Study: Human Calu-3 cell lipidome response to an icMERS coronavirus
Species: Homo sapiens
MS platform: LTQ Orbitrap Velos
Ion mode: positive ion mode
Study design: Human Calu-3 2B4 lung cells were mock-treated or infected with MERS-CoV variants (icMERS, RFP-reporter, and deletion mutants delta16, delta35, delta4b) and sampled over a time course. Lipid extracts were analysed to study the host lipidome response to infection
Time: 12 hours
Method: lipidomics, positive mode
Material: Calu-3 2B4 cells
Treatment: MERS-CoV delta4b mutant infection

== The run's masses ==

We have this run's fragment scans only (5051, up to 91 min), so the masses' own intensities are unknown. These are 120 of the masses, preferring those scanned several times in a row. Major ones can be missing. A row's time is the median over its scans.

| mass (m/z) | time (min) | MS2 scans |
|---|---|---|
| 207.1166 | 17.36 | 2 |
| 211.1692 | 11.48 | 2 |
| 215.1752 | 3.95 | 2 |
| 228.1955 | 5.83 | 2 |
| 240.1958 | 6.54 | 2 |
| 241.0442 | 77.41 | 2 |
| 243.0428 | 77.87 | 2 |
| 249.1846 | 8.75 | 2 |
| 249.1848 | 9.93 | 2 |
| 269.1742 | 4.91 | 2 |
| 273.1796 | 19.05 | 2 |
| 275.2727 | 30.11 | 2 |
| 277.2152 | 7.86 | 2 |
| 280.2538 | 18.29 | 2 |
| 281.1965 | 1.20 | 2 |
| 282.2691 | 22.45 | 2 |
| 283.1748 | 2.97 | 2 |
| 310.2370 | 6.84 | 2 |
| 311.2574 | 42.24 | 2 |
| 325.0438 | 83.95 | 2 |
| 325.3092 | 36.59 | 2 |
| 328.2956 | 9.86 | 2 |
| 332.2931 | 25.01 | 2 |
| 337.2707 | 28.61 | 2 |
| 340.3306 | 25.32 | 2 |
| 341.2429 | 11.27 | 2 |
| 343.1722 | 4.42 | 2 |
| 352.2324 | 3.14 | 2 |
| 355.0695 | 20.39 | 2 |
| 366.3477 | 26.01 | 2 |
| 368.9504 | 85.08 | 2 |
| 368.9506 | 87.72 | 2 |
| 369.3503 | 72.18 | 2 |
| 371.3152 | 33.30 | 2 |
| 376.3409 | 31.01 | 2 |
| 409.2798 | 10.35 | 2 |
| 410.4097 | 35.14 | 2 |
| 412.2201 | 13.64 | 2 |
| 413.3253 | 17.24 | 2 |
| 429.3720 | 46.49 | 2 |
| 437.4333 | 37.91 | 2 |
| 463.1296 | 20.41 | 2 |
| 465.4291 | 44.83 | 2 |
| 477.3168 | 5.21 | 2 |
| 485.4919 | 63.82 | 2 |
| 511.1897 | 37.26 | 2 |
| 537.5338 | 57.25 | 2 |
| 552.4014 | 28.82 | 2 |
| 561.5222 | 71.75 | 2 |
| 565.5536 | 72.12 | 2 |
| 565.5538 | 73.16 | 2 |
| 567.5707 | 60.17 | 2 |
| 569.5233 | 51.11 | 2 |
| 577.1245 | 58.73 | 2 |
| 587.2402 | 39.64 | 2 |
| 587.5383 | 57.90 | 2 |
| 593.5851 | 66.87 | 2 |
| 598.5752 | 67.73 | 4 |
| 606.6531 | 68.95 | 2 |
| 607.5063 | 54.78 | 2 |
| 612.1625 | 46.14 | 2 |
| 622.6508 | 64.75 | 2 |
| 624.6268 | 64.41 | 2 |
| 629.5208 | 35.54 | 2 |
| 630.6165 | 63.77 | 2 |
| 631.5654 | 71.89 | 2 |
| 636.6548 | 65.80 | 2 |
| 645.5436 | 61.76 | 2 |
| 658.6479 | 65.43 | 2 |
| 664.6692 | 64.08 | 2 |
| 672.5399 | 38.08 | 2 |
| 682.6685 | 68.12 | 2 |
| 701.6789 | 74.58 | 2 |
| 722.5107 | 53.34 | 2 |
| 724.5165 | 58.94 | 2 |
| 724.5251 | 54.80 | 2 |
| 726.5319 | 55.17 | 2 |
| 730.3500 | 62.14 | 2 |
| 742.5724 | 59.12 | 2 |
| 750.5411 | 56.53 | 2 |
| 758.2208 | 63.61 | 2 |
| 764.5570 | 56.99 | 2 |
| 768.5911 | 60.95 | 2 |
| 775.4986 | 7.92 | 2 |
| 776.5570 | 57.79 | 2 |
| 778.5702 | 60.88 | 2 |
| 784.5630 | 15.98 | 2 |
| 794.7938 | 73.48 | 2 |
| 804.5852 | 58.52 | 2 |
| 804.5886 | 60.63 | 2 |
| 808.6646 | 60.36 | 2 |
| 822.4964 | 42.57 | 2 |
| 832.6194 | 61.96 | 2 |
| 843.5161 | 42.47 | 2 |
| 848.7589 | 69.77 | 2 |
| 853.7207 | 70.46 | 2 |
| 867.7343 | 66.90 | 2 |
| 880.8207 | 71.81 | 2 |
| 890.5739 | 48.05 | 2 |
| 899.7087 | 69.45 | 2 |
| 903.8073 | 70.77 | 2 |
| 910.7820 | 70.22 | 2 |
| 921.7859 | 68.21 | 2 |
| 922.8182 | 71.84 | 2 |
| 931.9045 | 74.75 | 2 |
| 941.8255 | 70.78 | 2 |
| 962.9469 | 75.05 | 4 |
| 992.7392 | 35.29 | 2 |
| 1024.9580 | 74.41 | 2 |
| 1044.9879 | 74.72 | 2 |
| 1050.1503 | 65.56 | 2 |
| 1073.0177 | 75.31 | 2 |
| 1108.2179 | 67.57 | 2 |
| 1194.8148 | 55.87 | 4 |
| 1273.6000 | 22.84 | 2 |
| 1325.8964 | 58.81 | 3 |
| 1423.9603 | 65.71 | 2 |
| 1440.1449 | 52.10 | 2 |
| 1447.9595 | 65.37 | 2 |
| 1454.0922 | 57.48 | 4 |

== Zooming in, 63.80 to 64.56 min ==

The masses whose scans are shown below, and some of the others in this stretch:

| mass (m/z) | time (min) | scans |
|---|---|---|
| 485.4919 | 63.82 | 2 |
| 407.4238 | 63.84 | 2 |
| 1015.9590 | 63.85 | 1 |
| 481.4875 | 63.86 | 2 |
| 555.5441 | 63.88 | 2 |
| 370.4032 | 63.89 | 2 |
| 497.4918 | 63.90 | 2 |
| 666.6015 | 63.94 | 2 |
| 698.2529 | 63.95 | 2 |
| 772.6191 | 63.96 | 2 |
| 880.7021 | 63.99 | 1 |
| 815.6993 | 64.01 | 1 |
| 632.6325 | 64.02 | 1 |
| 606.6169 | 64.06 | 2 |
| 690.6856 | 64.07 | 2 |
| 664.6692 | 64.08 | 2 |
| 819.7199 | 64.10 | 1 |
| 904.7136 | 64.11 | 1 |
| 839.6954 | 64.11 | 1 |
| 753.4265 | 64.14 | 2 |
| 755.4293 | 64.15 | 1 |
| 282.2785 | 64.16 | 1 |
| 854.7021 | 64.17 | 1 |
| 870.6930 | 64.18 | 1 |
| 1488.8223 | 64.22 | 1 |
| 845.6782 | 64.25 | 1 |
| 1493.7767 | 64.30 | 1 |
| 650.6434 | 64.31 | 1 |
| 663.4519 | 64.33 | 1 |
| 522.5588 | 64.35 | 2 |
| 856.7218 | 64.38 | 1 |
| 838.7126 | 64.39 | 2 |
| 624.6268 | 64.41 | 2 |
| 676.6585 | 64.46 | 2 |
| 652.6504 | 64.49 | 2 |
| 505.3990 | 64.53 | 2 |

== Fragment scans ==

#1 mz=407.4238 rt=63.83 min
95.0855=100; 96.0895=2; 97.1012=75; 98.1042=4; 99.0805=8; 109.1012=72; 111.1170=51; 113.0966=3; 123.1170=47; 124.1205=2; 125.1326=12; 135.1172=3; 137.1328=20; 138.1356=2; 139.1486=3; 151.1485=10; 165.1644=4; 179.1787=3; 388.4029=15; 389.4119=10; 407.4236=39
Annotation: Likely formula C28H54O ([M+H]+, ion C28H55O+).
Peak assignments: 95.0855 C7H11+ | 97.1012 C7H13+ | 99.0805 C6H11O+ | 109.1012 C8H13+ | 111.1170 C8H15+ | 123.1170 C9H15+ | 125.1326 C9H17+ | 137.1328 C10H17+ | 151.1485 C11H19+ | 165.1644 C12H21+ | 407.4236 C28H55O+ precursor

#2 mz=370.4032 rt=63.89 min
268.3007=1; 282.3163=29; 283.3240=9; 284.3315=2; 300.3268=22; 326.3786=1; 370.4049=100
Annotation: Ion formula C24H52NO+; adduct and structure open. Class: Organonitrogen compounds.
Peak assignments: 282.3163 C19H40N+ | 284.3315 C19H42N+ | 300.3268 C19H42NO+ | 370.4049 C24H52NO+ precursor

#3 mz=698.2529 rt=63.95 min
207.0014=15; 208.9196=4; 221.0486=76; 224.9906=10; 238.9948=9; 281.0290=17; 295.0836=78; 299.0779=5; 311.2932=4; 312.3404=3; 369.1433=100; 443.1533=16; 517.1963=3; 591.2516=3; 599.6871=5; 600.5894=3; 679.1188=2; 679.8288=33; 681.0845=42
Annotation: Reads as siloxane background ion. A better scan would help confirm this.

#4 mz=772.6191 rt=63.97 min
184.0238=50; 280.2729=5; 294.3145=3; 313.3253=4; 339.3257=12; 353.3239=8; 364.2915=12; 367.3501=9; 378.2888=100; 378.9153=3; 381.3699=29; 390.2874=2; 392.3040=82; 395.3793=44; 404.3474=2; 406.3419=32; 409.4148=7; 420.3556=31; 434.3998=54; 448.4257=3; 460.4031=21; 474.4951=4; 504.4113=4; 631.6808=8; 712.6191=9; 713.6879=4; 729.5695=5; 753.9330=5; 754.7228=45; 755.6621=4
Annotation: Ion formula C44H87NO7P+; adduct and structure open. A better scan would help confirm this.

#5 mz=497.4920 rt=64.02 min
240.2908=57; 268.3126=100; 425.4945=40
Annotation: Tentative composition C32H65O3+.
Structure candidates for C32H64O3 [M+H]+, most likely first: tetradecyl 12-hydroxyoctadecanoate, CCCCCCCCCCCCCCOC(=O)CCCCCCCCCCC(O)CCCCCC, p=0.12 | not listed, p=0.88

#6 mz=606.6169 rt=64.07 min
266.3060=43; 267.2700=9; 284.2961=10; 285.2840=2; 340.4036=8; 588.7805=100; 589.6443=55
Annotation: Ion formula C40H80NO2+; adduct and structure open. A better scan would help confirm this. Some main peaks are unassigned, so the spectrum may be mixed.

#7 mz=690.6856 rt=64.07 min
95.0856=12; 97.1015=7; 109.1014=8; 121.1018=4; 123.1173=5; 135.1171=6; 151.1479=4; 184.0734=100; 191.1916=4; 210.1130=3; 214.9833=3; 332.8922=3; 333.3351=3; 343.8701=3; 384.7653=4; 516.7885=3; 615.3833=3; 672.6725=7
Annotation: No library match. No confident formula. Small ions: 135.1171 C10H15+, 123.1173 C9H15+, 109.1014 C8H13+, 97.1015 C7H13+, 95.0856 C7H11+.

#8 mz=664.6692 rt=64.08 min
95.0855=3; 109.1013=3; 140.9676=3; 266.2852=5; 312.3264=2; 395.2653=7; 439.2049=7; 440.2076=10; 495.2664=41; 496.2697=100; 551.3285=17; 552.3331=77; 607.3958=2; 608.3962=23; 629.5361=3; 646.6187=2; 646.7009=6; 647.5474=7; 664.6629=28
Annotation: Reads as inorganic or metal-containing ion. A better scan would help confirm this.

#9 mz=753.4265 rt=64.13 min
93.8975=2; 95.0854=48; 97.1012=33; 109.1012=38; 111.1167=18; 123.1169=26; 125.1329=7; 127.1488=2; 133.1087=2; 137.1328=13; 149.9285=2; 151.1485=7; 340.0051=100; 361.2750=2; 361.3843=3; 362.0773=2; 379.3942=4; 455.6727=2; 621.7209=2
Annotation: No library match. No confident formula. Small ions: 151.1485 C11H19+, 137.1328 C10H17+, 125.1329 C9H17+, 123.1169 C9H15+, 111.1167 C8H15+, 109.1012 C8H13+, 97.1012 C7H13+, 95.0854 C7H11+.

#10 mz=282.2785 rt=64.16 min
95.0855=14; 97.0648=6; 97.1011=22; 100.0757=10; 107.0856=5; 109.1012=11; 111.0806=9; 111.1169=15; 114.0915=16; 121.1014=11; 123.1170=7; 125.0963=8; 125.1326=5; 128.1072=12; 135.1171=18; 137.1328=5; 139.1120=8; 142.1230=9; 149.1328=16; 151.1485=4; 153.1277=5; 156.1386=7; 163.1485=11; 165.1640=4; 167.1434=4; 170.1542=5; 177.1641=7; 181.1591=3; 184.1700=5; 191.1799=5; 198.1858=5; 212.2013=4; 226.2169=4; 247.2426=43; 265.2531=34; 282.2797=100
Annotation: FA 18:1 amide, C18H35NO, [M+H]+ (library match).
Peak assignments: 95.0855 C7H11+ | 97.0648 C6H9O+ | 97.1011 C7H13+ | 100.0757 C5H10NO+ | 107.0856 C8H11+ | 109.1012 C8H13+ | 111.0806 C7H11O+ | 111.1169 C8H15+ | 114.0915 C6H12NO+ | 121.1014 C9H13+ | 123.1170 C9H15+ | 125.0963 C8H13O+ | 125.1326 C9H17+ | 128.1072 C7H14NO+ | 135.1171 C10H15+ | 137.1328 C10H17+ | 139.1120 C9H15O+ | 142.1230 C8H16NO+ | 149.1328 C11H17+ | 151.1485 C11H19+ | 153.1277 C10H17O+ | 156.1386 C9H18NO+ | 165.1640 C12H21+ | 167.1434 C11H19O+ | 170.1542 C10H20NO+ | 181.1591 C12H21O+ | 184.1700 C11H22NO+ | 198.1858 C12H24NO+ | 212.2013 C13H26NO+ | 226.2169 C14H28NO+ | 247.2426 C18H31+ | 265.2531 C18H33O+ | 282.2797 C18H36NO+ precursor

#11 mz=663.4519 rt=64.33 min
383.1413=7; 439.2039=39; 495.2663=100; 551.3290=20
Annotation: Level 2: Tris(2,4-di-tert-butylphenyl)phosphate | C42H63O4P | [M+H]+ | CC(C)(C)c1ccc(OP(=O)(Oc2ccc(C(C)(C)C)cc2C(C)(C)C)Oc2ccc(C(C)(C)C)cc2C(C)(C)C)c(C(C)(C)C)c1 A positional isomer or stereoisomer could give the same spectrum. Class: Organic acids and derivatives > Organic phosphoric acids and derivatives.
Peak assignments: 383.1413 C22H24O4P+ | 439.2039 C26H32O4P+ | 495.2663 C30H40O4P+ | 551.3290 C34H48O4P+

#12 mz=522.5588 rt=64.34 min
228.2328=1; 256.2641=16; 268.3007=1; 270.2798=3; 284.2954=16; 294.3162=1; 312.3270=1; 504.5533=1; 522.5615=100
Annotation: Likely formula C35H71NO ([M+H]+, ion C35H72NO+).
Structure candidates for C35H71NO [M+H]+, most likely first: N-heptadecyloctadecanamide, CCCCCCCCCCCCCCCCCNC(=O)CCCCCCCCCCCCCCCCC, p=0.23 | CCCCCCCCCCCCCCCCCCCNC(=O)CCCCCCCCCCCCCCC (in silico), p=0.13 | N-octadecylheptadecanamide, CCCCCCCCCCCCCCCCCCNC(=O)CCCCCCCCCCCCCCCC, p=0.03 | not listed, p=0.61
Peak assignments: 256.2641 C16H34NO+ | 268.3007 C18H38N+ | 270.2798 C17H36NO+ | 284.2954 C18H38NO+ | 294.3162 C20H40N+ | 312.3270 C20H42NO+ | 522.5615 C35H72NO+ precursor

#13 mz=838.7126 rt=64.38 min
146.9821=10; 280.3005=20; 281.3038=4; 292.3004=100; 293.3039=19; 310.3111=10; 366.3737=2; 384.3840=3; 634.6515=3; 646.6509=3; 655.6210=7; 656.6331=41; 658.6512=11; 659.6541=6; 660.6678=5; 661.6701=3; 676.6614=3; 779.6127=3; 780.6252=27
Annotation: Tentatively the lipid HexCer 44:2;O2 (C50H95NO8, [M+H]+).
Peak assignments: 280.3005 C19H38N+ | 292.3004 C20H38N+ | 310.3111 C20H40NO+ | 658.6512 C44H84NO2+ | 660.6678 C44H86NO2+

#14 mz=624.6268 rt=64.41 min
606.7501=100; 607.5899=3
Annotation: Tentative composition C40H82NO3+. Another ion of the same compound would help confirm this. Some main peaks are unassigned, so the spectrum may be mixed.

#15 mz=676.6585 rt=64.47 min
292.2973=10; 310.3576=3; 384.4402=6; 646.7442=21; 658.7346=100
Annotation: Ion formula C44H86NO3+; adduct and structure open. A better scan would help confirm this. Some main peaks are unassigned, so the spectrum may be mixed.

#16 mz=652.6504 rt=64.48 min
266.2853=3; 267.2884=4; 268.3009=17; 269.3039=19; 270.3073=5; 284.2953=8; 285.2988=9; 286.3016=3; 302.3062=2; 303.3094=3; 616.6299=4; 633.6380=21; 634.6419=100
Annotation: Tentative composition C42H84NO3+. The selected precursor is its M+2 isotope peak.

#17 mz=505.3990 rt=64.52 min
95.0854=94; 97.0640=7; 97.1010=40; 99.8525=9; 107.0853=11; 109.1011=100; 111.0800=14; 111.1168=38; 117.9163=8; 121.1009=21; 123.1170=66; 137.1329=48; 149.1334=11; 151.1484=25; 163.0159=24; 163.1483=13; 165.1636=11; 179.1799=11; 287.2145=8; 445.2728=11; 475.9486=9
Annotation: Tentative composition C30H53N2O4+. A better scan would help confirm this.
Peak assignments: 95.0854 C7H11+ | 97.0640 C6H9O+ | 97.1010 C7H13+ | 107.0853 C8H11+ | 109.1011 C8H13+ | 111.0800 C7H11O+ | 111.1168 C8H15+ | 121.1009 C9H13+ | 123.1170 C9H15+ | 137.1329 C10H17+ | 149.1334 C11H17+ | 151.1484 C11H19+ | 163.1483 C12H19+ | 165.1636 C12H21+ | 179.1799 C13H23+

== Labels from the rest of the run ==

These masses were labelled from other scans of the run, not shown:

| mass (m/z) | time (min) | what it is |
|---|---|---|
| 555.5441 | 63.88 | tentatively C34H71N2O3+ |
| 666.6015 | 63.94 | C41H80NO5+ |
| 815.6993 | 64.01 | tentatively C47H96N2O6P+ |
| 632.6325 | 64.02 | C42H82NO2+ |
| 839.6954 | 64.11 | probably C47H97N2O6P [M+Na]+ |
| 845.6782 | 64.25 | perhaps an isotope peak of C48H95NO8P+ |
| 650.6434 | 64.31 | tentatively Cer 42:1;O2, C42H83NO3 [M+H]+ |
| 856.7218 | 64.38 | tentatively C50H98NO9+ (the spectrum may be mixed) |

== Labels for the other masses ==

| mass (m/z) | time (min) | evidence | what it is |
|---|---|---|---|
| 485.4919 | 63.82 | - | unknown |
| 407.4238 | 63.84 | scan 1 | probably C28H54O [M+H]+ |
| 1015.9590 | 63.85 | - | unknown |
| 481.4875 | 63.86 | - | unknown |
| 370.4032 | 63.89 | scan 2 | C24H52NO+ |
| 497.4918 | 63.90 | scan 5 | tentatively C32H65O3+ |
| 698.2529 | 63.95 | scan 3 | probably a siloxane background ion |
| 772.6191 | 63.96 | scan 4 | probably C44H87NO7P+ |
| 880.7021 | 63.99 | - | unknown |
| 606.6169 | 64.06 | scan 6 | probably C40H80NO2+ (the spectrum may be mixed) |
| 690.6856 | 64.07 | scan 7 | unknown |
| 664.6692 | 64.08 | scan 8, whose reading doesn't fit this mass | unknown |
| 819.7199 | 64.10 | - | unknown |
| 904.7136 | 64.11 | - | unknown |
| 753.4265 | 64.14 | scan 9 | unknown |
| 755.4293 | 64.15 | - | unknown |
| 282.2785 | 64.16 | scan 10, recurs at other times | putatively FA 18:1 amide, C18H35NO [M+H]+, usually a lab contaminant (perhaps background, or a peak's tail) |
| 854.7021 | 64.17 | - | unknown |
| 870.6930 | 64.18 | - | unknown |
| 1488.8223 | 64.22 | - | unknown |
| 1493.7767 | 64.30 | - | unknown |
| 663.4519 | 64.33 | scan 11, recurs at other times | putatively Tris(2,4-di-tert-butylphenyl)phosphate, C42H63O4P [M+H]+, usually a lab contaminant (perhaps background, or a peak's tail) |
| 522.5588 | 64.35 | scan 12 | probably C35H71NO [M+H]+ |
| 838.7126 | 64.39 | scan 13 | tentatively HexCer 44:2;O2, C50H95NO8 [M+H]+ |
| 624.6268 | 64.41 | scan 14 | tentatively C40H82NO3+ (the spectrum may be mixed) |
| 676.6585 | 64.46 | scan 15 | probably C44H86NO3+ (the spectrum may be mixed) |
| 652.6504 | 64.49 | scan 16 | perhaps an isotope peak of C42H84NO3+ |
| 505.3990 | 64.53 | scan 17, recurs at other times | tentatively C30H53N2O4+ (perhaps background, or a peak's tail) |